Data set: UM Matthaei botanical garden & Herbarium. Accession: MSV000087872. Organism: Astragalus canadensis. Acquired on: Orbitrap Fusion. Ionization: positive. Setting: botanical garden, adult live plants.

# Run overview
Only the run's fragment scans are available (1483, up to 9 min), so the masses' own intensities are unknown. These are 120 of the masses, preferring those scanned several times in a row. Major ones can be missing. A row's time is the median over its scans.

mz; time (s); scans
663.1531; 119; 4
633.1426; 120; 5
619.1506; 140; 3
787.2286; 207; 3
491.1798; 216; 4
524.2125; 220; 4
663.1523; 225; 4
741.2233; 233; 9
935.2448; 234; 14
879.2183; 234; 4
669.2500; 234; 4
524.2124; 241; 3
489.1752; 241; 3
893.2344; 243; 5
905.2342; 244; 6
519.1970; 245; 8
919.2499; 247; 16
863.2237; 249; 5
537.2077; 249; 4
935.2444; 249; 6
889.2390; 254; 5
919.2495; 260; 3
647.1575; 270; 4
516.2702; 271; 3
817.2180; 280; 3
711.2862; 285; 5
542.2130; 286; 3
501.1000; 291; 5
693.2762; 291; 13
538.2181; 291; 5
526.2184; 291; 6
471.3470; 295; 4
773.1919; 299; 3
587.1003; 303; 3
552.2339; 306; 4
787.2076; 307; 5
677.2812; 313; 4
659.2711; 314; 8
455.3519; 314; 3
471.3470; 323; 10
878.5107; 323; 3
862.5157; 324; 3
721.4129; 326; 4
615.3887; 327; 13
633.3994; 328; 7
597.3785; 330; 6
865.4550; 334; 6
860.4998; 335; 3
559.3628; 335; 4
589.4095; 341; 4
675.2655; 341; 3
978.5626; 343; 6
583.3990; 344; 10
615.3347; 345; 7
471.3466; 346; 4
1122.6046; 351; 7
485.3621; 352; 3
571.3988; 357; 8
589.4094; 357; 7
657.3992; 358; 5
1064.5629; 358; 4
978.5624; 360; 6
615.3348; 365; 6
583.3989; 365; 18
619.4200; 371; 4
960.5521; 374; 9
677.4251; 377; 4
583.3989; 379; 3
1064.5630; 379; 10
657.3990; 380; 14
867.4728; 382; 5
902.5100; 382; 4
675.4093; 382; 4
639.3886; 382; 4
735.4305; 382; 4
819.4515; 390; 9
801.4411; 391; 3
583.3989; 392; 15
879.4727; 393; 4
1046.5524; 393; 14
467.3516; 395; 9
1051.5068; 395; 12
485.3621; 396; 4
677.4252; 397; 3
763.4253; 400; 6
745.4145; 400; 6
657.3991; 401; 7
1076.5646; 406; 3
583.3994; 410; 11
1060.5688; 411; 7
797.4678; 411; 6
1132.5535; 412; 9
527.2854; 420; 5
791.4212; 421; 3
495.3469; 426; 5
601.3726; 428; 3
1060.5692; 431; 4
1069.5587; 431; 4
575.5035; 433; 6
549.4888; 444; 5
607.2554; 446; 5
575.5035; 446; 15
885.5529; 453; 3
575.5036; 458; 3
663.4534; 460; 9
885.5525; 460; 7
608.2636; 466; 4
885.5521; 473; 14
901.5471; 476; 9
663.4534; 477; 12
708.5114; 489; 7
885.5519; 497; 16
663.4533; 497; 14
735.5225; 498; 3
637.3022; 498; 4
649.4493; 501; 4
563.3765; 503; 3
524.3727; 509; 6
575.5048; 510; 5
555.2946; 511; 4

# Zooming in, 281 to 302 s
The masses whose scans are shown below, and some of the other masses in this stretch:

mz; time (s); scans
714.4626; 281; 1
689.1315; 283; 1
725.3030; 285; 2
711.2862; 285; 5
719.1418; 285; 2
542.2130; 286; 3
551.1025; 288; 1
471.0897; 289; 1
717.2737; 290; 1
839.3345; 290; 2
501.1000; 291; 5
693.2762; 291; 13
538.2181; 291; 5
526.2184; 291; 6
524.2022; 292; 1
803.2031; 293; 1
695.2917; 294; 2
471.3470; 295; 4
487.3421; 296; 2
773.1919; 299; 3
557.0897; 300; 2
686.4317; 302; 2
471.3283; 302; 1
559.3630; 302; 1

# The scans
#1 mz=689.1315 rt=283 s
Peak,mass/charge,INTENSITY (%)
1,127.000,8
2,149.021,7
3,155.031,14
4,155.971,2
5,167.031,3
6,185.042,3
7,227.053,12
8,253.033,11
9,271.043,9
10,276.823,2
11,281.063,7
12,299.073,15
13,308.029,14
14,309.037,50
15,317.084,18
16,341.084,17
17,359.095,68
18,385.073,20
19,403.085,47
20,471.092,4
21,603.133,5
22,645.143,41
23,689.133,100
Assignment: Ion C29H30NaO18+, likely [M+Na]+ of C29H30O18; structure open. Likely class: Flavonoids.
Peak assignments:
  127.000 C3H4NaO4+
  149.021 C6H6NaO3+
  155.031 C5H8NaO4+
  167.031 C6H8NaO4+
  185.042 C6H10NaO5+
  227.053 C8H12NaO6+
  253.033 C9H10NaO7+
  271.043 C9H12NaO8+
  281.063 C11H14NaO7+
  299.073 C11H16NaO8+
  308.029 C15H9NaO6+•
  309.037 C15H10NaO6+
  317.084 C11H18NaO9+
  341.084 C13H18NaO9+
  359.095 C13H20NaO10+
  403.085 C14H20NaO12+
  603.133 C26H28NaO15+ loss of C3H2O3
  645.143 C28H30NaO16+ loss of CO2
  689.133 C29H30NaO18+ precursor

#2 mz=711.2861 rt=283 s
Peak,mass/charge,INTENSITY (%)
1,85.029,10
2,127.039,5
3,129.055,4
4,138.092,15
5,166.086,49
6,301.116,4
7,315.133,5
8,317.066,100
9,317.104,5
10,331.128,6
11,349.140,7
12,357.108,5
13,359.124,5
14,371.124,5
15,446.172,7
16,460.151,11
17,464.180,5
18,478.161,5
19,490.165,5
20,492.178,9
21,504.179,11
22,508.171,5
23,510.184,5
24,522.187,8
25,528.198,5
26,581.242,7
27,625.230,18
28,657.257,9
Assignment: Tentative composition C35H43N4O12+. Another ion of the same compound would help confirm this.
Peak assignments:
  85.029 C4H5O2+
  127.039 C6H7O3+
  129.055 C6H9O3+
  138.092 C8H12NO+
  166.086 C9H12NO2+
  315.133 C17H19N2O4+
  317.066 C16H13O7+
  349.140 C17H21N2O6+
  357.108 C18H17N2O6+
  359.124 C18H19N2O6+
  371.124 C19H19N2O6+
  446.172 C25H24N3O5+
  460.151 C25H22N3O6+
  478.161 C25H24N3O7+
  492.178 C26H26N3O7+
  504.179 C27H26N3O7+
  508.171 C26H26N3O8+
  522.187 C27H28N3O8+ loss of C8H15NO4
  528.198 C26H30N3O9+ loss of C9H13NO3
  657.257 C35H37N4O9+ loss of 3 H2O

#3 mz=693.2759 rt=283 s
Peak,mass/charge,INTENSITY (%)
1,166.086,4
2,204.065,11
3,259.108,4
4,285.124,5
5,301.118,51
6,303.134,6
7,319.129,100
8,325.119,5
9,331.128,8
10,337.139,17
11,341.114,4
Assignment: Tentative composition C35H41N4O11+. Likely class: Tetrapyrroles and derivatives.
Peak assignments:
  166.086 C9H12NO2+
  204.065 C11H10NO3+
  285.124 C16H17N2O3+
  301.118 C16H17N2O4+
  303.134 C16H19N2O4+
  319.129 C16H19N2O5+
  325.119 C18H17N2O4+
  331.128 C17H19N2O5+
  337.139 C16H21N2O6+

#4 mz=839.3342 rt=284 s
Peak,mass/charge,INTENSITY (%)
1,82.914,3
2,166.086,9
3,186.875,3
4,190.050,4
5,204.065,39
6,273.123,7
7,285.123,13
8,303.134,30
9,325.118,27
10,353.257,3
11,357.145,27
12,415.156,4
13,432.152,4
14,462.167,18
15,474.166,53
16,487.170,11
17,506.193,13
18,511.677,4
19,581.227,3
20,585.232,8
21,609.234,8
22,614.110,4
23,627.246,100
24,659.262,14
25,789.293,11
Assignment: Ion C41H51N4O15+, likely [M+H]+ of C41H50N4O15; structure open. Likely class: Tetrapyrroles and derivatives.
Peak assignments:
  166.086 C9H12NO2+
  190.050 C10H8NO3+
  204.065 C11H10NO3+
  273.123 C15H17N2O3+
  285.123 C16H17N2O3+
  303.134 C16H19N2O4+
  325.118 C18H17N2O4+
  357.145 C19H21N2O5+
  462.167 C25H24N3O6+
  474.166 C26H24N3O6+
  506.193 C27H28N3O7+
  609.234 C33H37O11+
  659.262 C36H39N2O10+ loss of C5H12N2O5

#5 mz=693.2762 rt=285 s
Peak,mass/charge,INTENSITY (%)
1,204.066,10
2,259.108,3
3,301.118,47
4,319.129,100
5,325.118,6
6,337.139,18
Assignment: Tentative composition C35H41N4O11+. Likely class: Tetrapyrroles and derivatives.
Peak assignments:
  204.066 C11H10NO3+
  301.118 C16H17N2O4+
  319.129 C16H19N2O5+
  325.118 C18H17N2O4+
  337.139 C16H21N2O6+

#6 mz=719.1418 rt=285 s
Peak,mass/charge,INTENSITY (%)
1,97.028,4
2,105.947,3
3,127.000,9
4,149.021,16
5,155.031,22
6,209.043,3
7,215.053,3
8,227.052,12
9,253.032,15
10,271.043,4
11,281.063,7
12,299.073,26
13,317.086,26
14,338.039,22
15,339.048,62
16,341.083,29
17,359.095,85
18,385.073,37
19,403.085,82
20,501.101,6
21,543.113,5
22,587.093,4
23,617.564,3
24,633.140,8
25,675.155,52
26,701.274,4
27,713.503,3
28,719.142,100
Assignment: Ion C30H32NaO19+, likely [M+Na]+ of C30H32O19; structure open. Likely class: Flavonoids.
Peak assignments:
  97.028 C5H5O2+
  127.000 C3H4NaO4+
  149.021 C6H6NaO3+
  155.031 C5H8NaO4+
  227.052 C8H12NaO6+
  253.032 C9H10NaO7+
  271.043 C9H12NaO8+
  281.063 C11H14NaO7+
  299.073 C11H16NaO8+
  317.086 C11H18NaO9+
  338.039 C16H11NaO7+•
  339.048 C16H12NaO7+
  341.083 C22H13O4+
  359.095 C13H20NaO10+
  403.085 C14H20NaO12+
  501.101 C22H22NaO12+
  543.113 C24H24NaO13+ loss of C6H8O6
  675.155 C29H32NaO17+ loss of CO2
  719.142 C30H32NaO19+ precursor

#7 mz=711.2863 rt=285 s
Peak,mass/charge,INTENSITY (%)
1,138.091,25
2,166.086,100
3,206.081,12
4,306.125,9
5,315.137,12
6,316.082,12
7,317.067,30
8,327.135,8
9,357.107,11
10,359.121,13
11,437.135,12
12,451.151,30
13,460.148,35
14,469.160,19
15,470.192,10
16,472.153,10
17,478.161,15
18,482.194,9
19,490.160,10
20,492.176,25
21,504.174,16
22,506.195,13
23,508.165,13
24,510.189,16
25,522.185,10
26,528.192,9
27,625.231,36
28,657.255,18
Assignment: Tentative composition C35H43N4O12+. Another ion of the same compound would help confirm this.
Peak assignments:
  138.091 C8H12NO+
  166.086 C9H12NO2+
  206.081 C9H10N4O2+•
  306.125 C18H16N3O2+
  316.082 C16H14NO6+
  327.135 C18H19N2O4+
  357.107 C15H19NO9+•
  359.121 C13H19N4O8+
  437.135 C23H21N2O7+
  451.151 C24H23N2O7+
  460.148 C19H26NO12+
  469.160 C24H25N2O8+
  470.192 C24H28N3O7+
  472.153 C26H22N3O6+
  478.161 C25H24N3O7+
  482.194 C25H28N3O7+
  504.174 C24H28N2O10+•
  510.189 C26H28N3O8+

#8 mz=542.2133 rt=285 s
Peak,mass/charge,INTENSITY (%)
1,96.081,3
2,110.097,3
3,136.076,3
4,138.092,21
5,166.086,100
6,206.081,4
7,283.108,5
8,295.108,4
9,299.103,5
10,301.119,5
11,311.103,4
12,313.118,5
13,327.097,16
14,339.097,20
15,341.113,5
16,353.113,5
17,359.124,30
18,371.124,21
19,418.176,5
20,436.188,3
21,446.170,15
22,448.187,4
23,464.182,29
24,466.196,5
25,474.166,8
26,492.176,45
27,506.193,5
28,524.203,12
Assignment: Ion C27H32N3O9+, likely [M+H]+ of C27H31N3O9; structure open.
Peak assignments:
  138.092 C8H12NO+
  166.086 C9H12NO2+
  206.081 C11H12NO3+
  283.108 C16H15N2O3+
  299.103 C16H15N2O4+
  301.119 C16H17N2O4+
  311.103 C17H15N2O4+
  313.118 C17H17N2O4+
  327.097 C17H15N2O5+
  339.097 C18H15N2O5+
  341.113 C18H17N2O5+
  353.113 C19H17N2O5+ loss of C8H15NO4
  359.124 C18H19N2O6+ loss of C9H13NO3
  371.124 C19H19N2O6+ loss of C8H13NO3
  418.176 C24H24N3O4+ loss of C3H8O5
  448.187 C25H26N3O5+ loss of C2H6O4
  464.182 C25H26N3O6+ loss of C2H6O3
  474.166 C26H24N3O6+
  492.176 C26H26N3O7+
  506.193 C27H28N3O7+ loss of 2 H2O
  524.203 C27H30N3O8+ loss of H2O

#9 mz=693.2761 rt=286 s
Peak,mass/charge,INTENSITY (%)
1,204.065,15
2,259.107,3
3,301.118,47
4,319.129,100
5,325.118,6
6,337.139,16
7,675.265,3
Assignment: Ion C35H41N4O11+, likely [M+H]+ of C35H40N4O11; structure open. Likely class: Tetrapyrroles and derivatives.
Chance of each structure for C35H40N4O11 [M+H]+:
  COC(=O)C1C(=O)c2c([nH]c(Cc3[nH]c(C=O)c(C)c3CCO)c2C)C1c1[nH]c(C=C2NC(=O)C(C(O)CO)=C2CO)c(C)c1CCC(=O)O (in silico), p=0.11
  none of these, p=0.89
Peak assignments:
  204.065 C11H10NO3+
  301.118 C16H17N2O4+
  319.129 C16H19N2O5+
  325.118 C18H17N2O4+
  337.139 C16H21N2O6+

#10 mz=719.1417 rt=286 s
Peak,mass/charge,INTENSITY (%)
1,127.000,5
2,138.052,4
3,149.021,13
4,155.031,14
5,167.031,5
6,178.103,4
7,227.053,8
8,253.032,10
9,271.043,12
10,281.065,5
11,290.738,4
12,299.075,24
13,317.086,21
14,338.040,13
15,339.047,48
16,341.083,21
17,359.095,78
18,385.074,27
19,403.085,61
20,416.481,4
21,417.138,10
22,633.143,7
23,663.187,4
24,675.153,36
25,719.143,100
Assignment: Ion C30H32NaO19+, likely [M+Na]+ of C30H32O19; structure open. Likely class: Flavonoids.
Peak assignments:
  127.000 C3H4NaO4+
  149.021 C6H6NaO3+
  155.031 C5H8NaO4+
  227.053 C8H12NaO6+
  253.032 C9H10NaO7+
  271.043 C9H12NaO8+
  281.065 C11H14NaO7+
  299.075 C11H16NaO8+
  338.040 C16H11NaO7+•
  339.047 C16H12NaO7+
  341.083 C22H13O4+
  359.095 C13H20NaO10+
  385.074 C14H18NaO11+
  403.085 C14H20NaO12+
  633.143 C27H30NaO16+ loss of C3H2O3
  675.153 C29H32NaO17+ loss of CO2
  719.143 C30H32NaO19+ precursor

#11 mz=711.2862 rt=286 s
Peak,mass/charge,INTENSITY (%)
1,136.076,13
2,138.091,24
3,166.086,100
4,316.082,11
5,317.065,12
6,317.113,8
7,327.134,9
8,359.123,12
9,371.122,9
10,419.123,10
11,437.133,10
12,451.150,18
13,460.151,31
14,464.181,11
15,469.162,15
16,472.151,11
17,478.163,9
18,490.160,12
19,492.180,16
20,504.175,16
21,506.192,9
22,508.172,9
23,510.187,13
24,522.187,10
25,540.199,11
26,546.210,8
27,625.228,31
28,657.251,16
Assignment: Tentative composition C35H43N4O12+. Another ion of the same compound would help confirm this.
Peak assignments:
  136.076 C8H10NO+
  138.091 C8H12NO+
  166.086 C9H12NO2+
  316.082 C16H14NO6+
  317.065 C16H13O7+
  317.113 C16H17N2O5+
  327.134 C18H19N2O4+
  359.123 C18H19N2O6+
  419.123 C23H19N2O6+
  437.133 C18H21N4O9+
  451.150 C24H23N2O7+
  460.151 C25H22N3O6+
  464.181 C25H26N3O6+
  469.162 C24H25N2O8+
  472.151 C26H22N3O6+
  478.163 C25H24N3O7+
  490.160 C23H26N2O10+•
  504.175 C24H28N2O10+•
  506.192 C27H28N3O7+
  508.172 C26H26N3O8+
  510.187 C26H28N3O8+
  522.187 C27H28N3O8+ loss of C8H15NO4
  540.199 C27H30N3O9+ loss of C8H13NO3
  546.210 C26H32N3O10+ loss of C9H11NO2

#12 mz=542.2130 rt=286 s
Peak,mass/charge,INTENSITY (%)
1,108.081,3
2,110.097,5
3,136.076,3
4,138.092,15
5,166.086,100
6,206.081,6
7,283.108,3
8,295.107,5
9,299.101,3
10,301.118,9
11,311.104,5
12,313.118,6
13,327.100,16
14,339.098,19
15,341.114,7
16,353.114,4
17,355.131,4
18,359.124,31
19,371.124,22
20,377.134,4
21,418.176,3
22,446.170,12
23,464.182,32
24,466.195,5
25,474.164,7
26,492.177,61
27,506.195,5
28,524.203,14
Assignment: Ion C27H32N3O9+, likely [M+H]+ of C27H31N3O9; structure open.
Peak assignments:
  110.097 C7H12N+
  138.092 C8H12NO+
  166.086 C9H12NO2+
  206.081 C11H12NO3+
  295.107 C17H15N2O3+
  301.118 C16H17N2O4+
  311.104 C17H15N2O4+
  313.118 C17H17N2O4+
  327.100 C17H15N2O5+
  339.098 C18H15N2O5+
  341.114 C18H17N2O5+
  353.114 C19H17N2O5+ loss of C8H15NO4
  355.131 C19H19N2O5+ loss of C8H13NO4
  359.124 C18H19N2O6+ loss of C9H13NO3
  371.124 C19H19N2O6+ loss of C8H13NO3
  446.170 C25H24N3O5+
  464.182 C25H26N3O6+ loss of C2H6O3
  492.177 C26H26N3O7+
  506.195 C27H28N3O7+ loss of 2 H2O
  524.203 C27H30N3O8+ loss of H2O

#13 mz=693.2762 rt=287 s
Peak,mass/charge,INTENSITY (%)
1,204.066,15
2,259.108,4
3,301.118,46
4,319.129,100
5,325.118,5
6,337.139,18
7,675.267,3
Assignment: Ion C35H41N4O11+, likely [M+H]+ of C35H40N4O11; structure open. Likely class: Tetrapyrroles and derivatives.
Chance of each structure for C35H40N4O11 [M+H]+:
  COC(=O)C1C(=O)c2c([nH]c(Cc3[nH]c(C=O)c(C)c3CCO)c2C)C1c1[nH]c(C=C2NC(=O)C(C(O)CO)=C2CO)c(C)c1CCC(=O)O (in silico), p=0.11
  none of these, p=0.89
Peak assignments:
  204.066 C11H10NO3+
  301.118 C16H17N2O4+
  319.129 C16H19N2O5+
  325.118 C18H17N2O4+
  337.139 C16H21N2O6+

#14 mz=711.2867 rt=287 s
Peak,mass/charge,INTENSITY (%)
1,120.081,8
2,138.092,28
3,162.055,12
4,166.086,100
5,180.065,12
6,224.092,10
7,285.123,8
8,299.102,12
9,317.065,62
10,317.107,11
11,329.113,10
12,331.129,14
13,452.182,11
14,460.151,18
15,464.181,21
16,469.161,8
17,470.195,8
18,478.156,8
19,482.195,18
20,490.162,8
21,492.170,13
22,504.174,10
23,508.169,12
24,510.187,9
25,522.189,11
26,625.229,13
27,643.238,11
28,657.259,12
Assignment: Tentative composition C35H43N4O12+. Another ion of the same compound would help confirm this.
Peak assignments:
  120.081 C8H10N+
  138.092 C8H12NO+
  162.055 C9H8NO2+
  166.086 C9H12NO2+
  180.065 C9H10NO3+
  224.092 C11H14NO4+
  285.123 C16H17N2O3+
  299.102 C13H17NO7+•
  317.107 C23H13N2+
  329.113 C17H17N2O5+
  331.129 C17H19N2O5+
  452.182 C24H26N3O6+
  460.151 C25H22N3O6+
  469.161 C24H25N2O8+
  470.195 C24H28N3O7+
  482.195 C25H28N3O7+
  490.162 C26H24N3O7+
  492.170 C18H28N4O12+•
  508.169 C23H28N2O11+•
  510.187 C26H28N3O8+
  522.189 C27H28N3O8+ loss of C8H15NO4
  643.238 C31H37N3O12+•
  657.259 C35H37N4O9+ loss of 3 H2O

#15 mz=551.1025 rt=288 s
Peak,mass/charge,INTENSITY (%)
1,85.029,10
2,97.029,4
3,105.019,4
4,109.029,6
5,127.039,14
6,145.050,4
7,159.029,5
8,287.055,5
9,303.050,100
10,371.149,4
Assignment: [M+H]+ of Quercetin 3-O-malonylglucoside (C24H22O15); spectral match. O=C(O)CC(=O)OCC1OC(Oc2c(-c3ccc(O)c(O)c3)oc3cc(O)cc(O)c3c2=O)C(O)C(O)C1O No standard was run, so an isomer is possible. Compound class: Phenylpropanoids and polyketides > Flavonoids.
Peak assignments:
  85.029 C4H5O2+
  97.029 C5H5O2+
  105.019 C3H5O4+
  109.029 C6H5O2+
  127.039 C6H7O3+
  145.050 C6H9O4+
  159.029 C6H7O5+
  303.050 C15H11O7+

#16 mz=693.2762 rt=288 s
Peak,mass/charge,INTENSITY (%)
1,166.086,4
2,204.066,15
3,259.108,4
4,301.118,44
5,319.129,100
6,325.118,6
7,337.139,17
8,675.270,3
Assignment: Ion C35H41N4O11+, likely [M+H]+ of C35H40N4O11; structure open. Likely class: Tetrapyrroles and derivatives.
Chance of each structure for C35H40N4O11 [M+H]+:
  COC(=O)C1C(=O)c2c([nH]c(Cc3[nH]c(C=O)c(C)c3CCO)c2C)C1c1[nH]c(C=C2NC(=O)C(C(O)CO)=C2CO)c(C)c1CCC(=O)O (in silico), p=0.11
  none of these, p=0.89
Peak assignments:
  204.066 C11H10NO3+
  301.118 C16H17N2O4+
  319.129 C16H19N2O5+
  325.118 C18H17N2O4+
  337.139 C16H21N2O6+

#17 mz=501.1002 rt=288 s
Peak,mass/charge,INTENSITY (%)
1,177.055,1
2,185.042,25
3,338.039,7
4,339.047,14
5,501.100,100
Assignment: Tentatively Isorhamnetin-3-O-glucoside, COc1cc(-c2oc3cc(O)cc(O)c3c(=O)c2OC2OC(CO)C(O)C(O)C2O)ccc1O or a related isomer (C22H22O12, [M+Na]+). Likely class: Flavonoids.
Peak assignments:
  185.042 C6H10NaO5+
  338.039 C16H11NaO7+•
  339.047 C16H12NaO7+ loss of C6H10O5
  501.100 C22H22NaO12+ precursor

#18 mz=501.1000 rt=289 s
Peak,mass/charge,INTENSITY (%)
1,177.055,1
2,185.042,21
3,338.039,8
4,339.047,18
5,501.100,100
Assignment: Tentatively Isorhamnetin-3-O-glucoside, COc1cc(-c2oc3cc(O)cc(O)c3c(=O)c2OC2OC(CO)C(O)C(O)C2O)ccc1O or a related isomer (C22H22O12, [M+Na]+). Likely class: Flavonoids.
Peak assignments:
  177.055 C10H9O3+
  185.042 C6H10NaO5+
  338.039 C16H11NaO7+•
  339.047 C16H12NaO7+ loss of C6H10O5
  501.100 C22H22NaO12+ precursor

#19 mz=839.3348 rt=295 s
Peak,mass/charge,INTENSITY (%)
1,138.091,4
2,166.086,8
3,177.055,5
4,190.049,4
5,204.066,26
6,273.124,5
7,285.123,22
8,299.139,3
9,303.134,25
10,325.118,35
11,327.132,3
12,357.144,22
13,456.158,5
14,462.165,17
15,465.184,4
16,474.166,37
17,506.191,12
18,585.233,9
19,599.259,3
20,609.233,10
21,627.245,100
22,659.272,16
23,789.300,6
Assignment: Ion C41H51N4O15+, likely [M+H]+ of C41H50N4O15; structure open. Likely class: Tetrapyrroles and derivatives.
Peak assignments:
  166.086 C9H12NO2+
  177.055 C10H9O3+
  204.066 C11H10NO3+
  273.124 C15H17N2O3+
  285.123 C16H17N2O3+
  303.134 C16H19N2O4+
  325.118 C18H17N2O4+
  357.144 C19H21N2O5+
  456.158 C26H22N3O5+
  462.165 C25H24N3O6+
  474.166 C26H24N3O6+
  789.300 C40H45N4O13+

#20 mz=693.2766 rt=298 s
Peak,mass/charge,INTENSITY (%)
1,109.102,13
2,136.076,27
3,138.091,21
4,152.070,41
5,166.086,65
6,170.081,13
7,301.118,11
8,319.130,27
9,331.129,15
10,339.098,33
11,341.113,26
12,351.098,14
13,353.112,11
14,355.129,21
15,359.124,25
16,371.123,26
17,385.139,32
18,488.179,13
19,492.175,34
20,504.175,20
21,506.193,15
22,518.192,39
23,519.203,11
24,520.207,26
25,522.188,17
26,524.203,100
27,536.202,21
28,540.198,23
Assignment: Ion C35H41N4O11+, likely [M+H]+ of C35H40N4O11; structure open. Likely class: Tetrapyrroles and derivatives.
Peak assignments:
  109.102 C8H13+
  136.076 C8H10NO+
  138.091 C8H12NO+
  152.070 C8H10NO2+
  166.086 C9H12NO2+
  170.081 C8H12NO3+
  301.118 C16H17N2O4+
  319.130 C16H19N2O5+
  331.129 C17H19N2O5+
  339.098 C18H15N2O5+
  341.113 C18H17N2O5+
  351.098 C19H15N2O5+
  355.129 C19H19N2O5+
  359.124 C18H19N2O6+
  371.123 C19H19N2O6+
  488.179 C24H28N2O9+•
  492.175 C23H28N2O10+•
  506.193 C27H28N3O7+ loss of C8H13NO4
  518.192 C28H28N3O7+ loss of C7H13NO4
  519.203 C30H31O8+ loss of C5H10N4O3
  520.207 C28H30N3O7+ loss of C7H11NO4
  522.188 C27H28N3O8+ loss of C8H13NO3
  524.203 C27H30N3O8+ loss of C8H11NO3
  540.198 C27H30N3O9+ loss of C8H11NO2

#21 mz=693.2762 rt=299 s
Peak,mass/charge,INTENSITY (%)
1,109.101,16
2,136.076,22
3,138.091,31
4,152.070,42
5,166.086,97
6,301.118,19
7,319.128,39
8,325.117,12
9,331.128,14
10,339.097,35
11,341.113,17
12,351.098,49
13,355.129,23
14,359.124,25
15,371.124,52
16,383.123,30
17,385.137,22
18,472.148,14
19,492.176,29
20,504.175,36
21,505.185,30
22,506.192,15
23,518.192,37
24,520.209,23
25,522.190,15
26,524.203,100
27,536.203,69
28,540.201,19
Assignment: Ion C35H41N4O11+, likely [M+H]+ of C35H40N4O11; structure open. Likely class: Tetrapyrroles and derivatives.
Peak assignments:
  109.101 C8H13+
  136.076 C8H10NO+
  138.091 C8H12NO+
  152.070 C8H10NO2+
  166.086 C9H12NO2+
  301.118 C16H17N2O4+
  319.128 C16H19N2O5+
  325.117 C15H19NO7+•
  331.128 C14H21NO8+•
  339.097 C18H15N2O5+
  341.113 C18H17N2O5+
  351.098 C19H15N2O5+
  355.129 C19H19N2O5+
  359.124 C18H19N2O6+
  371.124 C19H19N2O6+
  383.123 C20H19N2O6+
  385.137 C15H21N4O8+
  472.148 C23H24N2O9+•
  492.176 C26H26N3O7+
  504.175 C24H28N2O10+•
  506.192 C27H28N3O7+ loss of C8H13NO4
  518.192 C28H28N3O7+ loss of C7H13NO4
  520.209 C28H30N3O7+ loss of C7H11NO4
  524.203 C27H30N3O8+ loss of C8H11NO3
  536.203 C28H30N3O8+ loss of C7H11NO3

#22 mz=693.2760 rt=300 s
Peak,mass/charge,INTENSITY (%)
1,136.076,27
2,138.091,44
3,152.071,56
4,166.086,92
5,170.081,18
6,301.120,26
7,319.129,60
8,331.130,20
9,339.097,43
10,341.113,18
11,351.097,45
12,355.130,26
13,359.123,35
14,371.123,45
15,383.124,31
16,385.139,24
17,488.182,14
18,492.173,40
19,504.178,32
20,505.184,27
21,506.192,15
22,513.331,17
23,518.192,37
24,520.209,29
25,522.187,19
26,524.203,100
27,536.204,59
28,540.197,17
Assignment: Ion C35H41N4O11+, likely [M+H]+ of C35H40N4O11; structure open. Likely class: Tetrapyrroles and derivatives.
Peak assignments:
  136.076 C8H10NO+
  138.091 C8H12NO+
  152.071 C8H10NO2+
  166.086 C9H12NO2+
  170.081 C8H12NO3+
  301.120 C16H17N2O4+
  319.129 C16H19N2O5+
  331.130 C17H19N2O5+
  339.097 C18H15N2O5+
  341.113 C18H17N2O5+
  351.097 C19H15N2O5+
  355.130 C19H19N2O5+
  359.123 C18H19N2O6+
  371.123 C19H19N2O6+
  383.124 C20H19N2O6+
  385.139 C20H21N2O6+
  488.182 C27H26N3O6+
  492.173 C23H28N2O10+•
  504.178 C27H26N3O7+ loss of C8H15NO4
  505.184 C24H29N2O10+ loss of C11H12N2O
  506.192 C27H28N3O7+ loss of C8H13NO4
  518.192 C28H28N3O7+ loss of C7H13NO4
  520.209 C28H30N3O7+ loss of C7H11NO4
  522.187 C27H28N3O8+ loss of C8H13NO3
  524.203 C27H30N3O8+ loss of C8H11NO3
  536.204 C28H30N3O8+ loss of C7H11NO3
  540.197 C27H30N3O9+ loss of C8H11NO2

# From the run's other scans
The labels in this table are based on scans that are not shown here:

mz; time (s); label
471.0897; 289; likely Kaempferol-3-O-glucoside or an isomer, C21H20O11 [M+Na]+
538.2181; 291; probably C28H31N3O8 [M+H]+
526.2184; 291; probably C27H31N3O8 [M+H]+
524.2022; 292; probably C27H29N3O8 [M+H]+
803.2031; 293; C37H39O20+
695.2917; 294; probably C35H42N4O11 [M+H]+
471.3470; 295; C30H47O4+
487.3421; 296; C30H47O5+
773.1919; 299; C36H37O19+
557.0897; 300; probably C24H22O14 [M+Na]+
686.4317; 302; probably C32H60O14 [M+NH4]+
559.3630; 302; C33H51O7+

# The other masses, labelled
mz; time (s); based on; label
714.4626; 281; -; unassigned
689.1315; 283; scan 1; probably C29H30O18 [M+Na]+
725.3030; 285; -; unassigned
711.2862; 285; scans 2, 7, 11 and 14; tentatively C35H43N4O12+
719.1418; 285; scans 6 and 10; probably C30H32O19 [M+Na]+
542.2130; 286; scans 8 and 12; probably C27H31N3O9 [M+H]+
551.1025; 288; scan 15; putatively Quercetin 3-O-malonylglucoside or an isomer, C24H22O15 [M+H]+
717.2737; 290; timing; probably [M+Na]+ of the molecule that gives 695.2917 (C35H42N4O11)
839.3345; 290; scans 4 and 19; probably C41H50N4O15 [M+H]+
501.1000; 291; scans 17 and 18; tentatively Isorhamnetin-3-O-glucoside or an isomer, C22H22O12 [M+Na]+
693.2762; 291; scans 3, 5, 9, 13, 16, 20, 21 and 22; probably C35H40N4O11 [M+H]+
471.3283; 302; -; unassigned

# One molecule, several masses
- At 294 s, 2 masses probably come from one molecule, C35H42N4O11: 695.2917 [M+H]+ and 717.2737 [M+Na]+.